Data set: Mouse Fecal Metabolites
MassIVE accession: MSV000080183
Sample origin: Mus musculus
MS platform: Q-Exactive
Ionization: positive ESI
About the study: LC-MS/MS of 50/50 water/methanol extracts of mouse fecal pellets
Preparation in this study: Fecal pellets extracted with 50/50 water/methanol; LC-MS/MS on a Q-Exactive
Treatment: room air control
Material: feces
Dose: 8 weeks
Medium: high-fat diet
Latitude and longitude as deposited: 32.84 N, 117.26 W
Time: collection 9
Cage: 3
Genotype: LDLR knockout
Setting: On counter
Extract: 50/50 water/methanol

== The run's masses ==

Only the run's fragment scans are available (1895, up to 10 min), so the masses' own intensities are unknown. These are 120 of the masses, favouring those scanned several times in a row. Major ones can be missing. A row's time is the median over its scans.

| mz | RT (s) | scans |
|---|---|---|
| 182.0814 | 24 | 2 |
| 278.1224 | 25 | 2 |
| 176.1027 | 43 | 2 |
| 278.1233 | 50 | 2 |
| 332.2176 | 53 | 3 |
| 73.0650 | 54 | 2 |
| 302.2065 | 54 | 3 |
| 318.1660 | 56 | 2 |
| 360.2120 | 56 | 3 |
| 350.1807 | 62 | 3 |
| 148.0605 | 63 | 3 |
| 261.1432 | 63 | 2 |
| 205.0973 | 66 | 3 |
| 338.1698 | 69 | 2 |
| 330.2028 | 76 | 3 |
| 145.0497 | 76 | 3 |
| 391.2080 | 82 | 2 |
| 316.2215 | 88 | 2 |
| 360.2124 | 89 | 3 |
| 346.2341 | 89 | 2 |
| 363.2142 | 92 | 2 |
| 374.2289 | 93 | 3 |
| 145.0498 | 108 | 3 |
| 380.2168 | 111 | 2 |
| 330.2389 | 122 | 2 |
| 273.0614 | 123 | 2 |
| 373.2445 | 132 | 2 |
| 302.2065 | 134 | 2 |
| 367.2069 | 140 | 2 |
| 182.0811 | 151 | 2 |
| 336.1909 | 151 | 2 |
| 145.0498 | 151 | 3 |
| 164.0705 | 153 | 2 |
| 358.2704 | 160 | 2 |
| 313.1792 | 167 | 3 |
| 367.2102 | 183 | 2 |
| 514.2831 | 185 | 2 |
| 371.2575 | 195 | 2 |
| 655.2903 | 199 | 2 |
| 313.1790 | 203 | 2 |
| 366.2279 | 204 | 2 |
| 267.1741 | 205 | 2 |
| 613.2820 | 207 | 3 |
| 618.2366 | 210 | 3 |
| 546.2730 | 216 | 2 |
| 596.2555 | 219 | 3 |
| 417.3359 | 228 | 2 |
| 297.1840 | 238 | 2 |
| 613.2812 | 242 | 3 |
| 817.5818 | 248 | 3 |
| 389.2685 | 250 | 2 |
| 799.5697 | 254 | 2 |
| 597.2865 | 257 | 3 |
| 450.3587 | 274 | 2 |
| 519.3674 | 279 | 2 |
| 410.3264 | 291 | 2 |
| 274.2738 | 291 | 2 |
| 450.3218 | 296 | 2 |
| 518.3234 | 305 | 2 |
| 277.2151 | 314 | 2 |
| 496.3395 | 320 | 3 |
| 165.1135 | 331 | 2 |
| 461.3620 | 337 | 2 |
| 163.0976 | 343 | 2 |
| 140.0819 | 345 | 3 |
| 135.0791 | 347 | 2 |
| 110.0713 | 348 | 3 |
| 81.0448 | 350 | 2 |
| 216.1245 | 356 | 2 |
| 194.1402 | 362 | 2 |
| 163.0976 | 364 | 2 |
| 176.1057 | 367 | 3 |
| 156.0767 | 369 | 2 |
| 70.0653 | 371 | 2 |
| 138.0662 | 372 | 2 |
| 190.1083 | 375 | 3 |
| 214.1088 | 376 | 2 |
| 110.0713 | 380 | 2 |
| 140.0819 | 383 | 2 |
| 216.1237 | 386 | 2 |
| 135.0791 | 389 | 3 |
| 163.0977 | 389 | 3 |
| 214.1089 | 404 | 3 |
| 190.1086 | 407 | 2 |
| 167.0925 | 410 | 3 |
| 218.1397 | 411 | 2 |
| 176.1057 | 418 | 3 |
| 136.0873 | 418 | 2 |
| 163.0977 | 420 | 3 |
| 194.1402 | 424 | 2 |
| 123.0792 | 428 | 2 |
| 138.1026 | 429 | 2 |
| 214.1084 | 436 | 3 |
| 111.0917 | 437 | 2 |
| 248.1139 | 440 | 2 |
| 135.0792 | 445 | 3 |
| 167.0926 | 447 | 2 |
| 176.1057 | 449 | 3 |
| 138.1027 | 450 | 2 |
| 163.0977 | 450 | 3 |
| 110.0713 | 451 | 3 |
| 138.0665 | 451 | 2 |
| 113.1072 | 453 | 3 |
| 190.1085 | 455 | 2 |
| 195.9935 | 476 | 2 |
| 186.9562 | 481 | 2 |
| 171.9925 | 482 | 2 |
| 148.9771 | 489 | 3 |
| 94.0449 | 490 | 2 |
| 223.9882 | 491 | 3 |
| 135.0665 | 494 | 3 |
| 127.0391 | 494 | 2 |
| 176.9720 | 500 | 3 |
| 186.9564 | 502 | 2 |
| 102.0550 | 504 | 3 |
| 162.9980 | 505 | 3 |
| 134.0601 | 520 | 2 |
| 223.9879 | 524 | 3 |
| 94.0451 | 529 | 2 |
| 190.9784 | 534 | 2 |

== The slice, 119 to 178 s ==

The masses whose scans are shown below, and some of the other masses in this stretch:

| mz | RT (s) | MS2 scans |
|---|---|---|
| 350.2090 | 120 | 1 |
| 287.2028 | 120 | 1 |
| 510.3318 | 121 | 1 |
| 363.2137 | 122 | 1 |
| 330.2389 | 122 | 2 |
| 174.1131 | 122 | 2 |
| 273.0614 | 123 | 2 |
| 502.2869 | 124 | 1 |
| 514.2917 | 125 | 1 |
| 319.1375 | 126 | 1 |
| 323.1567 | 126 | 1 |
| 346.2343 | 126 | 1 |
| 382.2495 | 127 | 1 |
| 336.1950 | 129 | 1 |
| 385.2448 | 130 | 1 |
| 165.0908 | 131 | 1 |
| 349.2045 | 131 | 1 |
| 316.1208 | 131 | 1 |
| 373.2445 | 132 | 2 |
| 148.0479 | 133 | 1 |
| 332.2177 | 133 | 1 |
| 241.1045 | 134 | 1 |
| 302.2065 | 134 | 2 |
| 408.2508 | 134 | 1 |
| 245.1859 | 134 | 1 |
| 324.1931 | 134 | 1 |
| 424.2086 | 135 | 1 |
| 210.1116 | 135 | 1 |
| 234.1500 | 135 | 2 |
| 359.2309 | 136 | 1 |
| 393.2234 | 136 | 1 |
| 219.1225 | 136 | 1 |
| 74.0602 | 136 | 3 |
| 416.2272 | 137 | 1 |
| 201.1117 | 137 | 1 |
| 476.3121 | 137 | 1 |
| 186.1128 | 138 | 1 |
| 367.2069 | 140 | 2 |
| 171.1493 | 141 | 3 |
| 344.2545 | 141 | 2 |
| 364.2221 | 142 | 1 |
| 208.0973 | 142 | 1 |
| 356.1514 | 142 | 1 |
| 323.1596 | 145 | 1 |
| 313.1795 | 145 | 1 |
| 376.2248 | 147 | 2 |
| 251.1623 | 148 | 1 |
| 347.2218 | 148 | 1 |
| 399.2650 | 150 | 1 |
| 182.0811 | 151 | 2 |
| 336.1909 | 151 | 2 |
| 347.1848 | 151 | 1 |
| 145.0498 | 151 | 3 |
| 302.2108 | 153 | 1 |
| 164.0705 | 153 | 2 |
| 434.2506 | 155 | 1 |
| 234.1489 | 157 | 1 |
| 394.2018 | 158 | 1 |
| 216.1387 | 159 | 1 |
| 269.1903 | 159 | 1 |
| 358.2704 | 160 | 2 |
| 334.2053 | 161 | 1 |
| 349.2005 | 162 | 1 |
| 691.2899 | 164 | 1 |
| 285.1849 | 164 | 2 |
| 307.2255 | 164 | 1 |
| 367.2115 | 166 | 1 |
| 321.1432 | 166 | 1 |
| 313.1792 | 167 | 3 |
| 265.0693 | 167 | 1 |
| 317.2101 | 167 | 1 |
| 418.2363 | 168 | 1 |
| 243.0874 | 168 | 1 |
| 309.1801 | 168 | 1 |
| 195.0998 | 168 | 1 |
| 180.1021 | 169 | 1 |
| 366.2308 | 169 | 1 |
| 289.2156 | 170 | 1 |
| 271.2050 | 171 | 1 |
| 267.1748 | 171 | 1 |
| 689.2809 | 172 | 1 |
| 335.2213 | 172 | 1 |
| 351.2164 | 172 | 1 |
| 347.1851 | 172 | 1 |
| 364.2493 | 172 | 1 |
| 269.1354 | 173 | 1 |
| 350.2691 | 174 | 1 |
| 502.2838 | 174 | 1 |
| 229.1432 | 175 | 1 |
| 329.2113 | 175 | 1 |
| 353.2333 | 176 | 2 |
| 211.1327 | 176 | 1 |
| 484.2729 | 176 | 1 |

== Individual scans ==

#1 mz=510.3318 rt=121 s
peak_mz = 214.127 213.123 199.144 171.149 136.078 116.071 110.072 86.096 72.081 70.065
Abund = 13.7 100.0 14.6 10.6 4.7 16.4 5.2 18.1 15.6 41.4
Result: Ion formula C25H44N5O6+; adduct and structure open. Estimated probability 0.99. Likely class: Polypeptides.
Peaks: 213.123 = C10H17N2O3+; 199.144 = C10H19N2O2+; 171.149 = C9H19N2O+; 116.071 = C5H10NO2+; 86.096 = C5H12N+; 72.081 = C4H10N+; 70.065 = C4H8N+

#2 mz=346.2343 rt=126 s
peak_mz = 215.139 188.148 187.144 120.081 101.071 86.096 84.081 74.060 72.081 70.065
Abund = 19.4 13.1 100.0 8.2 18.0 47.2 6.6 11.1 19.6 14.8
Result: Likely formula C16H31N3O5 ([M+H]+, ion C16H32N3O5+). Estimated probability 0.98. Likely class: Polypeptides.
Peaks: 215.139 = C10H19N2O3+ (loss of C6H13NO2); 187.144 = C9H19N2O2+ (loss of C7H13NO3); 120.081 = C8H10N+; 101.071 = C4H9N2O+; 86.096 = C5H12N+; 84.081 = C5H10N+; 74.060 = C3H8NO+; 72.081 = C4H10N+; 70.065 = C4H8N+
Possible structures for C16H31N3O5 [M+H]+ (probability): 18% Thr-Ile-Ile, CCC(C)C(NC(=O)C(NC(=O)C(N)C(C)O)C(C)CC)C(=O)O; 5% Thr-Leu-Ile, CCC(C)C(NC(=O)C(CC(C)C)NC(=O)C(N)C(C)O)C(=O)O; 4% Thr-Ile-Leu, CCC(C)C(NC(=O)C(N)C(C)O)C(=O)NC(CC(C)C)C(=O)O; 73% something else

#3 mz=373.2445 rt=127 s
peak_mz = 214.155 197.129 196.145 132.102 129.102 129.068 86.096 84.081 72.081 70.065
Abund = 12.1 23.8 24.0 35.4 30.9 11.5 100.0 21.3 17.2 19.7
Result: Likely formula C17H32N4O5 ([M+H]+, ion C17H33N4O5+). Estimated probability 0.95.
Peaks: 214.155 = C10H20N3O2+ (loss of C7H13NO3); 197.129 = C10H17N2O2+ (loss of C7H16N2O3); 196.145 = C10H18N3O+ (loss of C7H15NO4); 132.102 = C6H14NO2+; 129.102 = C6H13N2O+; 86.096 = C5H12N+; 84.081 = C5H10N+; 72.081 = C4H10N+; 70.065 = C4H8N+
Possible structures for C17H32N4O5 [M+H]+ (probability): 8% Gln-Ile-Leu, CCC(C)C(NC(=O)C(N)CCC(N)=O)C(=O)NC(CC(C)C)C(=O)O; 5% Gln-Leu-Ile, CCC(C)C(NC(=O)C(CC(C)C)NC(=O)C(N)CCC(N)=O)C(=O)O; 5% Gln-Leu-Leu, CC(C)CC(NC(=O)C(CC(C)C)NC(=O)C(N)CCC(N)=O)C(=O)O; 82% something else

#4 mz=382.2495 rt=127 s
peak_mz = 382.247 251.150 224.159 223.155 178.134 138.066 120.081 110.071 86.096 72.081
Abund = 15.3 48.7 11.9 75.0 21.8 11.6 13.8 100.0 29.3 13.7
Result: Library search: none. No confident formula. Small ions: 120.081 C8H10N+, 86.096 C5H12N+, 72.081 C4H10N+. Commonly read as 86.096 (leucine or isoleucine immonium), though other structures fit.

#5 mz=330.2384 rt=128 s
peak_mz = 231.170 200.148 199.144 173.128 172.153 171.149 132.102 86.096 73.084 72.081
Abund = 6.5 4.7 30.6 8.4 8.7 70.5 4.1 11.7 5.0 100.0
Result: Likely formula C16H31N3O4 ([M+H]+, ion C16H32N3O4+). Estimated probability 0.99.
Peaks: 231.170 = C11H23N2O3+ (loss of C5H9NO); 199.144 = C10H19N2O2+ (loss of C6H13NO2); 173.128 = C8H17N2O2+ (loss of C8H15NO2); 171.149 = C9H19N2O+ (loss of C7H13NO3); 132.102 = C6H14NO2+ (loss of C10H18N2O2); 86.096 = C5H12N+; 72.081 = C4H10N+
Possible structures for C16H31N3O4 [M+H]+ (probability): 29% Val-Val-Leu, CC(C)CC(NC(=O)C(NC(=O)C(N)C(C)C)C(C)C)C(=O)O; 18% Val-Val-Ile, CCC(C)C(NC(=O)C(NC(=O)C(N)C(C)C)C(C)C)C(=O)O; 53% something else

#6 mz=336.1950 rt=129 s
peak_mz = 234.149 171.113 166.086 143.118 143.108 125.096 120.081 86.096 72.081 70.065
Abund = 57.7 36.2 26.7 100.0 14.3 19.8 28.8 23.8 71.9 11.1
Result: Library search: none. Candidate ion formulas, none certain: C14H30N3O4S+ 0.17. Small ions: 120.081 C8H10N+, 86.096 C5H12N+, 72.081 C4H10N+, 70.065 C4H8N+. Commonly read as 120.081 (phenylalanine immonium), 86.096 (leucine or isoleucine immonium), though other structures fit.

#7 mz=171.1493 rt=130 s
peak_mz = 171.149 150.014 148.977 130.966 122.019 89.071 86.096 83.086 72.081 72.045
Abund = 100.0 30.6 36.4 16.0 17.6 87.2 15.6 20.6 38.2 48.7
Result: Tentatively 3-Cyclohexyl-1,1-dimethylurea, CN(C)C(=O)NC1CCCCC1 (C9H18N2O, [M+H]+). Estimated probability 0.60.
Peaks: 171.149 = precursor; 89.071 = C3H9N2O+ (loss of C6H10); 86.096 = C5H12N+ (loss of C4H7NO); 83.086 = C6H11+ (loss of C3H8N2O); 72.081 = C4H10N+ (loss of C5H9NO); 72.045 = C3H6NO+ (loss of C6H13N)
Possible structures for C9H18N2O [M+H]+ (probability): 60% 3-Cyclohexyl-1,1-dimethylurea, CN(C)C(=O)NC1CCCCC1; 40% something else

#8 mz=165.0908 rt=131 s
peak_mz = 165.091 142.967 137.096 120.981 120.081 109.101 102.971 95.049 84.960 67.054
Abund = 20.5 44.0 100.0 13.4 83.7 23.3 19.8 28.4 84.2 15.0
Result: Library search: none. No confident formula. Precursor loses CO to 137.096. Small ions: 120.081 C8H10N+, 109.101 C8H13+, 67.054 C5H7+. Commonly read as 120.081 (phenylalanine immonium), though other structures fit.

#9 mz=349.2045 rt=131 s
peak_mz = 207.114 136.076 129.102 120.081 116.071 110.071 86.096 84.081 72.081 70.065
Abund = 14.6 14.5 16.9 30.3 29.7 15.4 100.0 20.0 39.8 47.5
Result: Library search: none. No confident formula. Small ions: 120.081 C8H10N+, 116.071 C5H10NO2+, 86.096 C5H12N+, 84.081 C5H10N+, 72.081 C4H10N+, 70.065 C4H8N+. Commonly read as 120.081 (phenylalanine immonium), 86.096 (leucine or isoleucine immonium), 84.081 (lysine or pipecolate immonium), though other structures fit.

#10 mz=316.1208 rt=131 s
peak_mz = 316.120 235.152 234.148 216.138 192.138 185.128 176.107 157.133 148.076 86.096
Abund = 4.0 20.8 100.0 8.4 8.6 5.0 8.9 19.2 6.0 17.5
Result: Best ion formula, uncertain: C14H22NO5S+. Estimated probability 0.58.
Peaks: 316.120 = precursor; 234.148 = C14H20NO2+ (loss of H2O3S); 216.138 = C14H18NO+; 192.138 = C12H18NO+ (loss of C2H4O4S); 176.107 = C11H14NO+ (loss of C3H8O4S); 148.076 = C9H10NO+ (loss of C5H12O4S); 86.096 = C5H12N+

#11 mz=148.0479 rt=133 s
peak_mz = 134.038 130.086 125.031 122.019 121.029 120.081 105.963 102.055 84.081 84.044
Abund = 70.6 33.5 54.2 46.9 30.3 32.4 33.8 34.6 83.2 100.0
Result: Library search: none. No confident formula. Small ions: 102.055 C4H8NO2+, 84.044 C4H6NO+. Commonly read as 84.044 (glutamate or glutamine fragment), though other structures fit.

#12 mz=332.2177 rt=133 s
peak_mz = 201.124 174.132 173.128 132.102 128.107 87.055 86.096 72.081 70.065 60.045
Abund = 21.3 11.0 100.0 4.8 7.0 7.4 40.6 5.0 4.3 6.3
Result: Tentatively Ser-Ile-Leu, CCC(C)C(NC(=O)C(N)CO)C(=O)NC(CC(C)C)C(=O)O or a related isomer (C15H29N3O5, [M+H]+). Estimated probability 0.51. Likely class: Carboxylic acids and derivatives.
Peaks: 201.124 = C9H17N2O3+ (loss of C6H13NO2); 173.128 = C8H17N2O2+ (loss of C7H13NO3); 132.102 = C6H14NO2+; 128.107 = C7H14NO+; 87.055 = C3H7N2O+; 86.096 = C5H12N+; 72.081 = C4H10N+; 70.065 = C4H8N+; 60.045 = C2H6NO+

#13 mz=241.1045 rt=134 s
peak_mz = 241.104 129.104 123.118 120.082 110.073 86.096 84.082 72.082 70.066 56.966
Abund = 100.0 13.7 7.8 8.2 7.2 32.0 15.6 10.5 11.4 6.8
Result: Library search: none. No confident formula. Small ions: 86.096 C5H12N+, 70.066 C4H8N+. Commonly read as 86.096 (leucine or isoleucine immonium), 70.066 (proline immonium), though other structures fit.

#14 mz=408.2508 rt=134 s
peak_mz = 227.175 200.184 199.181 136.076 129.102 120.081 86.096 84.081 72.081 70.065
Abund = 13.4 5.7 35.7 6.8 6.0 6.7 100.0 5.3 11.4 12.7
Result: Tentatively Leu-Ile-Tyr, CCC(C)C(NC(=O)C(N)CC(C)C)C(=O)NC(Cc1ccc(O)cc1)C(=O)O or a related isomer (C21H33N3O5, [M+H]+). Estimated probability 0.52. Likely class: Polypeptides.
Peaks: 227.175 = C12H23N2O2+ (loss of C9H11NO3); 199.181 = C11H23N2O+; 136.076 = C8H10NO+; 129.102 = C6H13N2O+; 120.081 = C8H10N+; 86.096 = C5H12N+; 84.081 = C5H10N+; 72.081 = C4H10N+; 70.065 = C4H8N+
Possible structures for C21H33N3O5 [M+H]+ (probability): 5% Leu-Ile-Tyr, CCC(C)C(NC(=O)C(N)CC(C)C)C(=O)NC(Cc1ccc(O)cc1)C(=O)O; 5% Leu-Leu-Tyr, CC(C)CC(N)C(=O)NC(CC(C)C)C(=O)NC(Cc1ccc(O)cc1)C(=O)O; 3% Ile-Ile-Tyr, CCC(C)C(N)C(=O)NC(C(=O)NC(Cc1ccc(O)cc1)C(=O)O)C(C)CC; 3% Ile-Leu-Tyr, CCC(C)C(N)C(=O)NC(CC(C)C)C(=O)NC(Cc1ccc(O)cc1)C(=O)O; 84% something else

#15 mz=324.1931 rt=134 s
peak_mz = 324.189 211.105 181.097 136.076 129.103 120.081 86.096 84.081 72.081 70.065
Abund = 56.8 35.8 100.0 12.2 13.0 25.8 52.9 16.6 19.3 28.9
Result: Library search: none. No confident formula. Small ions: 136.076 C8H10NO+, 129.103 C6H13N2O+, 120.081 C8H10N+, 86.096 C5H12N+, 84.081 C5H10N+, 72.081 C4H10N+, 70.065 C4H8N+. Commonly read as 120.081 (phenylalanine immonium), 86.096 (leucine or isoleucine immonium), 84.081 (lysine or pipecolate immonium), though other structures fit.

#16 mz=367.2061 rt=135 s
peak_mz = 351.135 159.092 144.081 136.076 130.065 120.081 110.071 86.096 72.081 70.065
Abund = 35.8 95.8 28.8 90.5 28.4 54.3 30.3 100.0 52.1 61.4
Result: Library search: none. No confident formula. Small ions: 159.092 C10H11N2+, 144.081 C10H10N+, 130.065 C9H8N+, 120.081 C8H10N+, 86.096 C5H12N+, 72.081 C4H10N+, 70.065 C4H8N+. Commonly read as 159.092 (tryptophan immonium), 130.065 (indole methylene), 120.081 (phenylalanine immonium), though other structures fit.

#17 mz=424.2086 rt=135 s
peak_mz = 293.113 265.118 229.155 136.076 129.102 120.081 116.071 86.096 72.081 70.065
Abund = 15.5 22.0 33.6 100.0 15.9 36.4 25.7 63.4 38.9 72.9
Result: Tentatively Tyr-Ile-Glu, CCC(C)C(NC(=O)C(N)Cc1ccc(O)cc1)C(=O)NC(CCC(=O)O)C(=O)O or a related isomer (C20H29N3O7, [M+H]+). Estimated probability 0.51.
Peaks: 293.113 = C14H17N2O5+ (loss of C6H13NO2); 265.118 = C13H17N2O4+ (loss of C7H13NO3); 229.155 = C11H21N2O3+ (loss of C9H9NO4); 136.076 = C8H10NO+; 129.102 = C6H13N2O+; 120.081 = C8H10N+; 116.071 = C5H10NO2+; 86.096 = C5H12N+; 72.081 = C4H10N+; 70.065 = C4H8N+

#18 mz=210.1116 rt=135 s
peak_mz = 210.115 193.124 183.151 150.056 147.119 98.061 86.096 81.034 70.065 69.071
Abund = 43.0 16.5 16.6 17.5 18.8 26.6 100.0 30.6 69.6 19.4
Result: Likely formula C11H15NO3 ([M+H]+, ion C11H16NO3+). Estimated probability 0.74.
Peaks: 98.061 = C5H8NO+ (loss of C6H8O2); 86.096 = C5H12N+ (loss of C6H4O3); 81.034 = C5H5O+ (loss of C6H11NO2); 70.065 = C4H8N+ (loss of C7H8O3); 69.071 = C5H9+ (loss of C6H7NO3)

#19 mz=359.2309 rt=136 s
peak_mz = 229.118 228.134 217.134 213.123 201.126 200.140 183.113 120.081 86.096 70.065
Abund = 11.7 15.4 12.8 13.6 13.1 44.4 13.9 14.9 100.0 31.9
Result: Tentatively Leu-Asn-Ile, CCC(C)C(NC(=O)C(CC(N)=O)NC(=O)C(N)CC(C)C)C(=O)O or a related isomer (C16H30N4O5, [M+H]+). Estimated probability 0.51.
Peaks: 229.118 = C10H17N2O4+ (loss of C6H14N2O); 228.134 = C10H18N3O3+ (loss of C6H13NO2); 217.134 = C13H17N2O+; 213.123 = C10H17N2O3+ (loss of C6H14N2O2); 201.126 = C14H17O+; 200.140 = C9H18N3O2+ (loss of C7H13NO3); 183.113 = C9H15N2O2+ (loss of C7H16N2O3); 120.081 = C8H10N+; 86.096 = C5H12N+; 70.065 = C4H8N+
Possible structures for C16H30N4O5 [M+H]+ (probability): 17% Leu-Asn-Ile, CCC(C)C(NC(=O)C(CC(N)=O)NC(=O)C(N)CC(C)C)C(=O)O; 12% Ile-Asn-Ile, CCC(C)C(N)C(=O)NC(CC(N)=O)C(=O)NC(C(=O)O)C(C)CC; 7% Ile-Asn-Leu, CCC(C)C(N)C(=O)NC(CC(N)=O)C(=O)NC(CC(C)C)C(=O)O; 6% Leu-Asn-Leu, CC(C)CC(N)C(=O)NC(CC(N)=O)C(=O)NC(CC(C)C)C(=O)O; 58% something else

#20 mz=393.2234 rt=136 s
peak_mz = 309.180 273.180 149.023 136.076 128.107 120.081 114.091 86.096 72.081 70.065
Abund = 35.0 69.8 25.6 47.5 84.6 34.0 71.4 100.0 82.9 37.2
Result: Likely formula C17H32N2O8 ([M+H]+, ion C17H33N2O8+). Estimated probability 0.80.
Peaks: 309.180 = C16H25N2O4+; 273.180 = C13H25N2O4+ (loss of C4H8O4); 149.023 = C8H5O3+; 136.076 = C8H10NO+; 128.107 = C7H14NO+; 120.081 = C8H10N+; 114.091 = C6H12NO+; 86.096 = C5H12N+; 72.081 = C4H10N+; 70.065 = C4H8N+

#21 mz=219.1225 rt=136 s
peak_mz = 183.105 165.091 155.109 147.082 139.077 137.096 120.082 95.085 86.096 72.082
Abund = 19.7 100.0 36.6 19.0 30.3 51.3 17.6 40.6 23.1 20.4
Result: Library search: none. No confident formula. Precursor loses 3 H2O to 165.091. Small ions: 95.085 C7H11+, 86.096 C5H12N+, 72.082 C4H10N+. Commonly read as 86.096 (leucine or isoleucine immonium), though other structures fit.

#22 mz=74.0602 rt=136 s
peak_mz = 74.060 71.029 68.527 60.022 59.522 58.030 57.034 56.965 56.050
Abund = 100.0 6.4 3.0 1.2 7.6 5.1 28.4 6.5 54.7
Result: Ion formula C3H8NO+; adduct and structure open. May be an in-source fragment. Estimated probability 1.00.
Peaks: 74.060 = precursor; 58.030 = C2H4NO+ (loss of CH4); 57.034 = C3H5O+ (loss of NH3); 56.050 = C3H6N+ (loss of H2O)

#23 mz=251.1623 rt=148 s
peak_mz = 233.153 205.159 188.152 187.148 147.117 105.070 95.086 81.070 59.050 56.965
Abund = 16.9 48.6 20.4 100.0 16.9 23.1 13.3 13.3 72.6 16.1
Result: Likely formula C15H22O3 ([M+H]+, ion C15H23O3+). Estimated probability 0.97.
Peaks: 233.153 = C15H21O2+ (loss of H2O); 205.159 = C14H21O+ (loss of CH2O2); 187.148 = C14H19+ (loss of CH2O2 + H2O); 147.117 = C11H15+ (loss of C4H8O3); 105.070 = C8H9+ (loss of C7H14O3); 95.086 = C7H11+ (loss of C8H12O3); 81.070 = C6H9+ (loss of C9H14O3); 59.050 = C3H7O+ (loss of C12H16O2)

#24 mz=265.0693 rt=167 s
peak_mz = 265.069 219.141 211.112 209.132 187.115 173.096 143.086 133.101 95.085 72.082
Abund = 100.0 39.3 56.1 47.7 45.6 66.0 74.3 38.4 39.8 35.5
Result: Ion formula C12H10N4NaO2+; adduct and structure open. This ion alone may not settle the call. Some main peaks are unassigned, so the spectrum may be mixed.

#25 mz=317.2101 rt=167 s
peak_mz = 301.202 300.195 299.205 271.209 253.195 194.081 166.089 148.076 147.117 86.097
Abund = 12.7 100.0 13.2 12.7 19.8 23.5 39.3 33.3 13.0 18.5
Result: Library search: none. No confident formula. Precursor loses CH2O2 + H2O to 253.195. Small ions: 147.117 C11H15+, 86.097 C5H12N+. Commonly read as 86.097 (leucine or isoleucine immonium), though other structures fit.

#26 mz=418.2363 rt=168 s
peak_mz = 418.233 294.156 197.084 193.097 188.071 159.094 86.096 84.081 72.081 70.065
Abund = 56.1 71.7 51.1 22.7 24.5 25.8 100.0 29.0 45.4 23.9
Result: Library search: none. No confident formula. Small ions: 86.096 C5H12N+, 84.081 C5H10N+, 72.081 C4H10N+, 70.065 C4H8N+. Commonly read as 86.096 (leucine or isoleucine immonium), 84.081 (lysine or pipecolate immonium), 70.065 (proline immonium), though other structures fit.

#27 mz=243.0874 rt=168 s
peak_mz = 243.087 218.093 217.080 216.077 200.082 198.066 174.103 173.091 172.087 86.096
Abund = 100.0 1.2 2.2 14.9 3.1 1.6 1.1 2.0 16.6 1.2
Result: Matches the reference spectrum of lumichrome. Formula C12H10N4O2, ion [M+H]+, structure Cc1cc2nc3[nH]c(=O)[nH]c(=O)c3nc2cc1C. (Pteridines and derivatives).
Peaks: 243.087 = precursor; 216.077 = C11H10N3O2+ (loss of HCN); 200.082 = C11H10N3O+ (loss of HNCO); 198.066 = C11H8N3O+ (loss of CH3NO); 172.087 = C10H10N3+ (loss of C2HNO2)

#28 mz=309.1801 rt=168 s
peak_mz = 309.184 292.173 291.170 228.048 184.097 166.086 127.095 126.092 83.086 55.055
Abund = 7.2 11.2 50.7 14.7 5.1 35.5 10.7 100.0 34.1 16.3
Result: Best ion formula, uncertain: C19H26NaO2+. This ion alone may not settle the call. Some main peaks are unassigned, so the spectrum may be mixed.

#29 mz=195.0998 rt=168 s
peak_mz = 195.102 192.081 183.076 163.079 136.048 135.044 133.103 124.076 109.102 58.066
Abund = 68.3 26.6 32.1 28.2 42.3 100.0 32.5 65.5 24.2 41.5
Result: Best ion formula, uncertain: C9H16NaO3+. This ion alone may not settle the call.

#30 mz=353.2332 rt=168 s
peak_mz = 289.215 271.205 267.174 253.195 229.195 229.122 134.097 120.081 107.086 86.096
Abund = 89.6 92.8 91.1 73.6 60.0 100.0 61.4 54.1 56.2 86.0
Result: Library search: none. Candidate ion formulas, none certain: C21H29N4O+ 0.20. Small ions: 134.097 C9H12N+, 120.081 C8H10N+, 107.086 C8H11+, 86.096 C5H12N+. Commonly read as 120.081 (phenylalanine immonium), 86.096 (leucine or isoleucine immonium), though other structures fit.

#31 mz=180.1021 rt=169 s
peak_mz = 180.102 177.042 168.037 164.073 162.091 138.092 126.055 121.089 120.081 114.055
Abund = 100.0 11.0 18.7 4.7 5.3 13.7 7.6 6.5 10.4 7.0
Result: Ion formula C10H14NO2+; adduct and structure open. This scan alone may not settle the call.

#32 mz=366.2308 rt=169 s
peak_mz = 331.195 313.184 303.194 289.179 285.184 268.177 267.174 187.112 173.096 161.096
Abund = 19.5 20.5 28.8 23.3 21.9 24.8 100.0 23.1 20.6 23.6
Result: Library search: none. No confident formula. Precursor loses H2O + NH3 to 331.195.

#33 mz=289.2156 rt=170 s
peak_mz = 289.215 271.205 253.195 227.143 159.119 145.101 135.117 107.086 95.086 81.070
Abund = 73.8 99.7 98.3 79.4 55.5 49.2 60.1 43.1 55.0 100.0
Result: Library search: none. No confident formula. Precursor loses H2O to 271.205, 2 H2O to 253.195. Small ions: 145.101 C11H13+, 135.117 C10H15+, 107.086 C8H11+, 95.086 C7H11+, 81.070 C6H9+.

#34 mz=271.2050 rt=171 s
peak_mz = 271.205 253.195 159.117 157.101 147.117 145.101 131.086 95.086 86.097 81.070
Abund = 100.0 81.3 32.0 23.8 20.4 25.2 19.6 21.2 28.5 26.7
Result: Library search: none. No confident formula. Precursor loses H2O to 253.195. Small ions: 159.117 C12H15+, 157.101 C12H13+, 147.117 C11H15+, 145.101 C11H13+, 131.086 C10H11+, 95.086 C7H11+, 81.070 C6H9+.

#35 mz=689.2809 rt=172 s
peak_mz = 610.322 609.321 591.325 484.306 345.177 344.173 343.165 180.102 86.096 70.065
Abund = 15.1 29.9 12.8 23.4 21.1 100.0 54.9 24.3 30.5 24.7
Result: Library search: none. No confident formula. Small ions: 86.096 C5H12N+, 70.065 C4H8N+. Commonly read as 86.096 (leucine or isoleucine immonium), 70.065 (proline immonium), though other structures fit.

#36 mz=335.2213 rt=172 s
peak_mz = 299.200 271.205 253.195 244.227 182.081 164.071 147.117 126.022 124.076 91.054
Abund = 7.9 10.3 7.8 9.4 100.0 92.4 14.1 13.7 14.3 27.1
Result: Ion formula C20H31O4+; adduct and structure open. This scan alone may not settle the call. Some main peaks are unassigned, so the spectrum may be mixed.

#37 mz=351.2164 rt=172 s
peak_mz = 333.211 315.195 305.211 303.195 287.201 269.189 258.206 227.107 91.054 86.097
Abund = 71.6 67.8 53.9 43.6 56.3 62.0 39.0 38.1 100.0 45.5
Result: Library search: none. No confident formula. Precursor loses 2 H2O to 315.195, CH2O2 to 305.211, CH2O2 + H2O to 287.201. Small ions: 91.054 C7H7+, 86.097 C5H12N+. Commonly read as 91.054 (benzyl or tropylium), 86.097 (leucine or isoleucine immonium), though other structures fit.

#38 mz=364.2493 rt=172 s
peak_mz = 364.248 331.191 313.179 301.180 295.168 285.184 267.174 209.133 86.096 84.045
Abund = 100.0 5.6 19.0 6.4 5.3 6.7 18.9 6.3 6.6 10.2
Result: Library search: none. No confident formula. Small ions: 86.096 C5H12N+, 84.045 C4H6NO+. Commonly read as 86.096 (leucine or isoleucine immonium), 84.045 (glutamate or glutamine fragment), though other structures fit.

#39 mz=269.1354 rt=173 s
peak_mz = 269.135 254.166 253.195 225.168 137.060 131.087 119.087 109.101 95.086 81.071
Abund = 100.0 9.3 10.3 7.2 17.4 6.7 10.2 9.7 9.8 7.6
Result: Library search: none. No confident formula. Small ions: 109.101 C8H13+, 95.086 C7H11+, 81.071 C6H9+.

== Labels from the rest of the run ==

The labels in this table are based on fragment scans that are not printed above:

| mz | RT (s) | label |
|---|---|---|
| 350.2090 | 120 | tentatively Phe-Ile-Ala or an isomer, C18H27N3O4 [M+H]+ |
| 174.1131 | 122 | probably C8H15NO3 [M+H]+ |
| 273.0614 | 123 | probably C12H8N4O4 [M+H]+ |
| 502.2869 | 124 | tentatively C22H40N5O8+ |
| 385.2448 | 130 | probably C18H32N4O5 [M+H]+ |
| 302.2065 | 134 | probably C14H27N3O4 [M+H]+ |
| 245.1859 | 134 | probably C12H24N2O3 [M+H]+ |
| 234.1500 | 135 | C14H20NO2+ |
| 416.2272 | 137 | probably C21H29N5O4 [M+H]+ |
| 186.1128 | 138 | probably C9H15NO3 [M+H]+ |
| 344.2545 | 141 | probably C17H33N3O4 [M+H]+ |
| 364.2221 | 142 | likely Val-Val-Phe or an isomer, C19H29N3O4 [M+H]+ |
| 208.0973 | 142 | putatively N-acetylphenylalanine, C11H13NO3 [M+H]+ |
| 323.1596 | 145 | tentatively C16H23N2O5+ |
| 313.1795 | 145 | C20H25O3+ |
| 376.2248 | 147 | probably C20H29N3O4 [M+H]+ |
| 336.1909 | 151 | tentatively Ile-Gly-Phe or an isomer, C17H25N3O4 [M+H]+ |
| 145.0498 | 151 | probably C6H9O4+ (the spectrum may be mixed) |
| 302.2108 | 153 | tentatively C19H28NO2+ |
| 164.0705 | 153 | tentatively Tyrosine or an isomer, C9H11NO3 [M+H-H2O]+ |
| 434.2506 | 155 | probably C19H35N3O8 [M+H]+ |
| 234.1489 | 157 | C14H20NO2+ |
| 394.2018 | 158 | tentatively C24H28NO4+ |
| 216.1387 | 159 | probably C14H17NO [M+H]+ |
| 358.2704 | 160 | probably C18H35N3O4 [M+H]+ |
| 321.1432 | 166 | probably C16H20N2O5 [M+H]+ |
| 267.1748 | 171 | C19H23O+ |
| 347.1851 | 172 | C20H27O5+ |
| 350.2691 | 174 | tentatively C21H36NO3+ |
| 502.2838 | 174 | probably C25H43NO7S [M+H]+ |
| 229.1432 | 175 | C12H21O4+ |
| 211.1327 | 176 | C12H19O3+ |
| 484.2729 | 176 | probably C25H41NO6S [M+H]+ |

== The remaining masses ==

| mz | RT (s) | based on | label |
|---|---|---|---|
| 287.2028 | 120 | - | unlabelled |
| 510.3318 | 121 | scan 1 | C25H44N5O6+ |
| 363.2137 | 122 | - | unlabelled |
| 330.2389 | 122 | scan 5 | probably C16H31N3O4 [M+H]+ |
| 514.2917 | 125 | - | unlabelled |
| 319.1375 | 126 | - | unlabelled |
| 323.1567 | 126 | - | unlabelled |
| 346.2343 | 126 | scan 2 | probably C16H31N3O5 [M+H]+ |
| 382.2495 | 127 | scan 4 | unlabelled |
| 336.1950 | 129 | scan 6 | unlabelled |
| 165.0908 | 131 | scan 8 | unlabelled |
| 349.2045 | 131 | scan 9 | unlabelled |
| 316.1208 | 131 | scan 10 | tentatively C14H22NO5S+ |
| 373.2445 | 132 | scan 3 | probably C17H32N4O5 [M+H]+ |
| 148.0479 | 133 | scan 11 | unlabelled |
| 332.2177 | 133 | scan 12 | tentatively Ser-Ile-Leu or an isomer, C15H29N3O5 [M+H]+ |
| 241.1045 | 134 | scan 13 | unlabelled |
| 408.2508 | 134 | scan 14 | tentatively Leu-Ile-Tyr or an isomer, C21H33N3O5 [M+H]+ |
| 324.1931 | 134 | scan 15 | unlabelled |
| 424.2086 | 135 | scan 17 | tentatively Tyr-Ile-Glu or an isomer, C20H29N3O7 [M+H]+ |
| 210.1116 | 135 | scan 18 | probably C11H15NO3 [M+H]+ |
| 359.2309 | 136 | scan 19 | tentatively Leu-Asn-Ile or an isomer, C16H30N4O5 [M+H]+ |
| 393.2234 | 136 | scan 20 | probably C17H32N2O8 [M+H]+ |
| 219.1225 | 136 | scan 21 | unlabelled |
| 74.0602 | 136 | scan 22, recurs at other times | C3H8NO+ (perhaps background, or a peak's tail) |
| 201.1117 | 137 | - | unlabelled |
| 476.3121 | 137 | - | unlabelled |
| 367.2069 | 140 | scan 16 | unlabelled |
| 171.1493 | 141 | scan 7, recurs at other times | tentatively 3-Cyclohexyl-1,1-dimethylurea, C9H18N2O [M+H]+ (perhaps background, or a peak's tail) |
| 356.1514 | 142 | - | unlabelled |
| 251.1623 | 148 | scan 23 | probably C15H22O3 [M+H]+ |
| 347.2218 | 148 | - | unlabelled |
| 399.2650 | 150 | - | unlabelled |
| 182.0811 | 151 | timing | probably [M+H]+ of the molecule that gives 164.0705 (tentatively Tyrosine or an isomer) |
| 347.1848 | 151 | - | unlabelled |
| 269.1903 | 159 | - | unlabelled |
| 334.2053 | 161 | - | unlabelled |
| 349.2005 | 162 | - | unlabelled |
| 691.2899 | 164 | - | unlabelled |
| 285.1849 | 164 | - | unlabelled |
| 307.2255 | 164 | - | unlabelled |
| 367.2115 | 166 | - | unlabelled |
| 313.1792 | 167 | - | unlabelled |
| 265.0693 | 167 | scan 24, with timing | probably [M+Na]+ of the molecule that gives 243.0874 (putatively lumichrome) |
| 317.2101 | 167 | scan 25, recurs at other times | unlabelled (perhaps background, or a peak's tail) |
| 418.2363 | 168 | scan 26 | unlabelled |
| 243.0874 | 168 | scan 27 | putatively lumichrome, C12H10N4O2 [M+H]+ |
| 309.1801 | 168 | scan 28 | tentatively C19H26NaO2+ (the spectrum may be mixed) |
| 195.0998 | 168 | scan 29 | tentatively C9H16NaO3+ |
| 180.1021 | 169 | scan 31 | probably C10H14NO2+ |
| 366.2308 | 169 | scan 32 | unlabelled |
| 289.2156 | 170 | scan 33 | unlabelled |
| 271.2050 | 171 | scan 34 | unlabelled |
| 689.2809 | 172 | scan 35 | unlabelled |
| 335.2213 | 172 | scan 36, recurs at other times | probably C20H31O4+ (the spectrum may be mixed) (perhaps background, or a peak's tail) |
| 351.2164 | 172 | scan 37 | unlabelled |
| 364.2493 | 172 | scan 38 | unlabelled |
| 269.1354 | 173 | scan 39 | unlabelled |
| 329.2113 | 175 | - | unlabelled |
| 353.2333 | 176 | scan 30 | unlabelled |

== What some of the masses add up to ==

- At 153 s, 2 masses probably come from one molecule, tentatively Tyrosine or an isomer (C9H11NO3): 164.0705 [M+H-H2O]+ and 182.0811 [M+H]+.
- At 168 s, 2 masses probably come from one molecule, putatively lumichrome (C12H10N4O2): 243.0874 [M+H]+ and 265.0693 [M+Na]+.